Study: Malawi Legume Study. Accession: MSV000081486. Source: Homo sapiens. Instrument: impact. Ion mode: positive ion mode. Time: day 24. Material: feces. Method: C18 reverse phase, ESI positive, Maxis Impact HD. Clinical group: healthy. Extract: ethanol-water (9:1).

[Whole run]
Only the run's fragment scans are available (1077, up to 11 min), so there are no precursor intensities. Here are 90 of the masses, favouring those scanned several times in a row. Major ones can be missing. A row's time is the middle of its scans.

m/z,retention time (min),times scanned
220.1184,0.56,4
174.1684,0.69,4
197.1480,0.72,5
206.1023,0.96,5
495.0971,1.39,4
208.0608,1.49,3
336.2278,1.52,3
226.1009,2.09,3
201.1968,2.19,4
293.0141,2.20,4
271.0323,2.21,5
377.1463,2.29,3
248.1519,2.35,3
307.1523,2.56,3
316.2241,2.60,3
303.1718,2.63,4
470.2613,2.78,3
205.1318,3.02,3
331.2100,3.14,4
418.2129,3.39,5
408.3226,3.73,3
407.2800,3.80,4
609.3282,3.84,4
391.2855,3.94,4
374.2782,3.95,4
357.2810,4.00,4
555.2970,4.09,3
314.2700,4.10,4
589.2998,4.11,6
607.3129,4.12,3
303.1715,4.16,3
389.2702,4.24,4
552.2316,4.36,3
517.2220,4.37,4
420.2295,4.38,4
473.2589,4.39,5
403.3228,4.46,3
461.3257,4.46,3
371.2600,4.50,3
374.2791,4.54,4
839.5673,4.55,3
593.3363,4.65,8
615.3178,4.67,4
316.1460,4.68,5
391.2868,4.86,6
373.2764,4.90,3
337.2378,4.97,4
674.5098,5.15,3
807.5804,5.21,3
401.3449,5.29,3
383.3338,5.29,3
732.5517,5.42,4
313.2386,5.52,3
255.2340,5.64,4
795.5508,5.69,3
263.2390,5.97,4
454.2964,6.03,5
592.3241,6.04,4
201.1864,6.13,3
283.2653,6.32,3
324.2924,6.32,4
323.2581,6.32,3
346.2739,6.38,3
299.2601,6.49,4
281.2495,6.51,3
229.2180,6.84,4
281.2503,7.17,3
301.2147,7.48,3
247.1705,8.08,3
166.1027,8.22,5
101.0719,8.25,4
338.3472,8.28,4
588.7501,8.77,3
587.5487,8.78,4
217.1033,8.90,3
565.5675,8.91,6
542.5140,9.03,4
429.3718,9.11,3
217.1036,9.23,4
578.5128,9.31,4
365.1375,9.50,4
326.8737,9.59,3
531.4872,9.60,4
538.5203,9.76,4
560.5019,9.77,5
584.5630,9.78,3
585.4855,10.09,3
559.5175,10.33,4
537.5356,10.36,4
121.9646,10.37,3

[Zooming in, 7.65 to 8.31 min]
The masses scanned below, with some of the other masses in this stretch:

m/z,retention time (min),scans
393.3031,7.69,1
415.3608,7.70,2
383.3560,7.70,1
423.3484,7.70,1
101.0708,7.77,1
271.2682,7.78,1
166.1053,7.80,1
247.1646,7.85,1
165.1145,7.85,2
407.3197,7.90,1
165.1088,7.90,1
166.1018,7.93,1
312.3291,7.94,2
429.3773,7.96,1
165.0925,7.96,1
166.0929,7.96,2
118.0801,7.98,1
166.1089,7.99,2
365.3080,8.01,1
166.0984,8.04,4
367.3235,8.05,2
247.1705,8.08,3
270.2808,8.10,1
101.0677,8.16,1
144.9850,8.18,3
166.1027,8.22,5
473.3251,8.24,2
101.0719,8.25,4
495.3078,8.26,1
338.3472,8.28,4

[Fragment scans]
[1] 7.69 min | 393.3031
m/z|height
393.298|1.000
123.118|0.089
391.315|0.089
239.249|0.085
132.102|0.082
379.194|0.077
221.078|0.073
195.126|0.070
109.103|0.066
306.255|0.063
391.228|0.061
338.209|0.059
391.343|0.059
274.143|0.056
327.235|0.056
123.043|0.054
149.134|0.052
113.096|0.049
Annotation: Best ion formula, uncertain: C24H41O4+. A better scan would help confirm this.

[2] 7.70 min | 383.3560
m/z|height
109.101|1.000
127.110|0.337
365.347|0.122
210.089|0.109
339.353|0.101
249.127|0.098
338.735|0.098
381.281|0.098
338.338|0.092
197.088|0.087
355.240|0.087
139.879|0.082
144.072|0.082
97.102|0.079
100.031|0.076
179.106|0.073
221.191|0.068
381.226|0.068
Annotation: Best ion formula, uncertain: C24H47O3+. Estimated probability 0.55.
Annotated peaks: 97.102 = C7H13+; 109.101 = C8H13+; 127.110 = C8H15O+

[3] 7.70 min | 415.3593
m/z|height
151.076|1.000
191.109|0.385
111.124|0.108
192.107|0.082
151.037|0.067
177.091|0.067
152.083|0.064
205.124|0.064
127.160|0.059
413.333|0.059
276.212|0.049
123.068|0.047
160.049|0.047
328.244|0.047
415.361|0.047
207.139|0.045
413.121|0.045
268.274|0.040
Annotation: Best ion formula, uncertain: C28H47O2+. A better scan would help confirm this. Estimated probability 0.69.
Possible structures for C28H46O2 [M+H]+ (probability): CC(C)=CCCC(C)CCCC(C)CCCC1(C)CCc2cc(O)c(C)c(C)c2O1: 10%; CC(=CCCC(C)CCCC1(C)CCc2cc(O)c(C)c(C)c2O1)CCCC(C)C: 6%; dehydro-gamma-tocopherol, Cc1c(O)cc2c(c1C)OC(C)(CCCC(C)CCCC(C)CCCC(C)C)C=C2: 6%; CC(=CCCC1(C)CCc2cc(O)c(C)c(C)c2O1)CCCC(C)CCCC(C)C: 5%; CC(=CCCC(C)CCCC1(C)CCc2c(C)c(O)cc(C)c2O1)CCCC(C)C: 5%; none of these: 68%
Annotated peaks: 151.076 = C9H11O2+; 177.091 = C11H13O2+; 191.109 = C12H15O2+; 205.124 = C13H17O2+; 207.139 = C13H19O2+; 415.361 = C28H47O2+ precursor

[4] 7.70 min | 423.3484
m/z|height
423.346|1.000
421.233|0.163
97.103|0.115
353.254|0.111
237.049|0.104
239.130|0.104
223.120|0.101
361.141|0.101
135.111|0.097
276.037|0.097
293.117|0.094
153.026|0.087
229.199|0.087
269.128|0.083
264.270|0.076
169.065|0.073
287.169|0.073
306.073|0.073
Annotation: The ion is C24H48NaO4+. Another ion of the same compound would help confirm this.

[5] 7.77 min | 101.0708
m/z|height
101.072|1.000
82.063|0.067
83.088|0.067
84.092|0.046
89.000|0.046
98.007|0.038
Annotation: Best ion formula, uncertain: C4H9N2O+.

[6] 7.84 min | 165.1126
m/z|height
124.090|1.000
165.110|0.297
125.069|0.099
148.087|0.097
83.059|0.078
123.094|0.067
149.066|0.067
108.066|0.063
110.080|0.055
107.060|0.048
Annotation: Best ion formula, uncertain: C8H13N4+. A better scan would help confirm this. Some main peaks are unassigned, so the spectrum may be mixed.

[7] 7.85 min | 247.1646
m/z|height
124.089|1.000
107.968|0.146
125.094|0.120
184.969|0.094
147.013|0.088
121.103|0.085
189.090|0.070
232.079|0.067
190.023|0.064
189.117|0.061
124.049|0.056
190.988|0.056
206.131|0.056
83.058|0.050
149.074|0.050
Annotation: Best ion formula, uncertain: C11H23N2O4+. Estimated probability 0.55.

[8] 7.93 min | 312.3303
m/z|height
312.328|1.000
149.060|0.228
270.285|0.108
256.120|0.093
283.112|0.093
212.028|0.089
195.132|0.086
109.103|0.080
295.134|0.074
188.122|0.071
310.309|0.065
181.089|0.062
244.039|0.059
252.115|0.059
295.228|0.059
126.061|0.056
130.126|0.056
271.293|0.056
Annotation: Best ion formula, uncertain: C20H42NO+. A better scan would help confirm this.

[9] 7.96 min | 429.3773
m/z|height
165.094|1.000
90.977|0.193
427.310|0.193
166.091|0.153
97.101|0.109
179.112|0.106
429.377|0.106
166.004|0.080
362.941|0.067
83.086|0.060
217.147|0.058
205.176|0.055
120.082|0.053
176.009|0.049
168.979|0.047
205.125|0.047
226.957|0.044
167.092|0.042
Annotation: Best ion formula, uncertain: C29H49O2+. A better scan would help confirm this. Some main peaks are unassigned, so the spectrum may be mixed.

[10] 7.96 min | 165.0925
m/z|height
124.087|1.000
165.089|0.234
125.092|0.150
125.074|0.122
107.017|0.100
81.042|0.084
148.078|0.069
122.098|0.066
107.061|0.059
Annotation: Likely formula C10H12O2 ([M+H]+, ion C10H13O2+). A better scan would help confirm this. Estimated probability 0.80.
Possible structures for C10H12O2 [M+H]+ (probability): 4-Isopropylbenzoic acid, CC(C)c1ccc(C(=O)O)cc1: 12%; none of these: 88%

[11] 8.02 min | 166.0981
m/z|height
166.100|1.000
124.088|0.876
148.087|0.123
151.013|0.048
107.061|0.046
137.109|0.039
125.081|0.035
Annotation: Neutral losses: H2O to 148.087. Formula candidates: C8H12N3O+ 0.87. The first would be C8H11N3O as [M+H]+. If C8H12N3O+: fragment formulas: 148.087 C8H10N3+, 107.061 C6H7N2+. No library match.

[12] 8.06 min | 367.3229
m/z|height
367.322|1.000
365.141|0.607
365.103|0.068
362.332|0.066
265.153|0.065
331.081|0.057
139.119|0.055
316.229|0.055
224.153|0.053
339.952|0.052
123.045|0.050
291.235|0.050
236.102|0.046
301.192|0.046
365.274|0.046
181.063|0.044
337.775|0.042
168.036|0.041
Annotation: Best ion formula, uncertain: C21H44NaO3+. A better scan would help confirm this.

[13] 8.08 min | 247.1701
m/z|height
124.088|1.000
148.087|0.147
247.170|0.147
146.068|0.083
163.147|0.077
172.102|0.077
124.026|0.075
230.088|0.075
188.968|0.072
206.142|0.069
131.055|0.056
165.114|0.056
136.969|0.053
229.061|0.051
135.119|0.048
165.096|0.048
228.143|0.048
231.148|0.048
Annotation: Best ion formula, uncertain: C12H19N6+. A better scan would help confirm this. Estimated probability 0.88.
Annotated peaks: 124.088 = C6H10N3+; 148.087 = C8H10N3+ (loss of C4H9N3); 165.114 = C8H13N4+ (loss of C4H6N2); 206.142 = C10H16N5+ (loss of C2H3N)

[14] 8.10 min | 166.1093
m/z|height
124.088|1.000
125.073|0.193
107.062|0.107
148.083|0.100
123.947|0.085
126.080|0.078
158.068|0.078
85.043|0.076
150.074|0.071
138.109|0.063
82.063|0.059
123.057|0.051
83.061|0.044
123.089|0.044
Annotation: Likely formula C7H11N5 ([M+H]+, ion C7H12N5+). A better scan would help confirm this. Estimated probability 0.84.
Possible structures for C7H11N5 [M+H]+ (probability): 2-(4,6-dimethylpyrimidin-2-yl)guanidine, Cc1cc(C)nc(N=C(N)N)n1: 17%; 2-(2,6-dimethylpyrimidin-4-yl)guanidine, Cc1cc(N=C(N)N)nc(C)n1: 6%; none of these: 77%
Annotated peaks: 83.061 = C4H7N2+ (loss of C3H5N3); 107.062 = C6H7N2+ (loss of CH5N3); 124.088 = C6H10N3+ (loss of CH2N2)

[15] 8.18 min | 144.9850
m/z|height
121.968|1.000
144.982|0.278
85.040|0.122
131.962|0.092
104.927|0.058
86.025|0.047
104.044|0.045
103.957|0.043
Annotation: Best ion formula, uncertain: C5H2N2NaS+. A better scan would help confirm this. Some main peaks are unassigned, so the spectrum may be mixed.

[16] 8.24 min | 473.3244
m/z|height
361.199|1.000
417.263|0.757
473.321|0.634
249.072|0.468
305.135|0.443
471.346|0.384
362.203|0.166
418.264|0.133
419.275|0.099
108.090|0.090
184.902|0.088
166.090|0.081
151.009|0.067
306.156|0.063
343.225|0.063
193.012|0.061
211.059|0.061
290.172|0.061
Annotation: Likely formula C29H44O5 ([M+H]+, ion C29H45O5+). A better scan would help confirm this. Estimated probability 0.74.
Possible structures for C29H44O5 [M+H]+ (probability): CC(C=O)=CC=COC(=O)CC(C)C1CCC2C3C(O)CC4CC(O)CCC4(C)C3CCC12C: 10%; none of these: 90%
Annotated peaks: 193.012 = C9H5O5+; 211.059 = C10H11O5+; 343.225 = C22H31O3+; 361.199 = C21H29O5+; 417.263 = C25H37O5+ (loss of C4H8); 419.275 = C25H39O5+ (loss of C4H6); 473.321 = C29H45O5+ precursor

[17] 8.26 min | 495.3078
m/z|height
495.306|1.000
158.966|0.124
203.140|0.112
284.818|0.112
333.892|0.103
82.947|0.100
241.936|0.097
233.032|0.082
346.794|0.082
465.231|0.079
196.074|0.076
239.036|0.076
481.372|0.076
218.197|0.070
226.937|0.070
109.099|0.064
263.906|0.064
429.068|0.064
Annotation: Comes out with scan 16, and the two masses fit one molecule, C29H44O5, as [M+H]+ there and [M+Na]+ here. The ion is then C29H44NaO5+.

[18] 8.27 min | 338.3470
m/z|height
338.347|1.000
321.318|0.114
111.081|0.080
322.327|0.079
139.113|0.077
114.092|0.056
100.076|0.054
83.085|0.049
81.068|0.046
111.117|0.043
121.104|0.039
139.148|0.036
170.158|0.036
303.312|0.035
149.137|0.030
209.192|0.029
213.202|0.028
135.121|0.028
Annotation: Neutral losses: NH3 to 321.318. By mass alone: 111.117 C8H15+, 83.085 C6H11+. No formula scored well. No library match.

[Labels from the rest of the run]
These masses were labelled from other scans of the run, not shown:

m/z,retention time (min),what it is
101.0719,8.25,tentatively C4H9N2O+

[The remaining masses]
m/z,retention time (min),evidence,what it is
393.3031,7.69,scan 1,tentatively C24H41O4+
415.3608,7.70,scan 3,tentatively C28H47O2+
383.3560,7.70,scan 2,tentatively C24H47O3+
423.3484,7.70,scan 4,probably C24H48NaO4+
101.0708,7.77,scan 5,tentatively C4H9N2O+
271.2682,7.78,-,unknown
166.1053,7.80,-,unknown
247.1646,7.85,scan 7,tentatively C11H23N2O4+
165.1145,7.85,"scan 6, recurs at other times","tentatively C8H13N4+ (the spectrum may be mixed) (perhaps background, or a peak's tail)"
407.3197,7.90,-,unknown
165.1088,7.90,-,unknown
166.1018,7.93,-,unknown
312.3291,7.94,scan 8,tentatively C20H42NO+
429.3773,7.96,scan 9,tentatively C29H49O2+ (the spectrum may be mixed)
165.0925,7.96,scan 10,probably C10H12O2 [M+H]+
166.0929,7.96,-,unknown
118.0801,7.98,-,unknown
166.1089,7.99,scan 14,probably C7H11N5 [M+H]+
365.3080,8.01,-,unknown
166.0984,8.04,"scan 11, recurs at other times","unknown (perhaps background, or a peak's tail)"
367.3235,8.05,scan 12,tentatively C21H44NaO3+
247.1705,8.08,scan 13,tentatively C12H19N6+
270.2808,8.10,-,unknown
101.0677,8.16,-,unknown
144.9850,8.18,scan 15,tentatively C5H2N2NaS+ (the spectrum may be mixed)
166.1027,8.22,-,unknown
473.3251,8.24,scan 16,probably C29H44O5 [M+H]+
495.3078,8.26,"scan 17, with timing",probably [M+Na]+ of the molecule that gives 473.3251 (C29H44O5)
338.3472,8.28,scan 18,unknown

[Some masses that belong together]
- At 8.24 min, 2 masses probably come from one molecule, C29H44O5: 473.3251 [M+H]+ and 495.3078 [M+Na]+.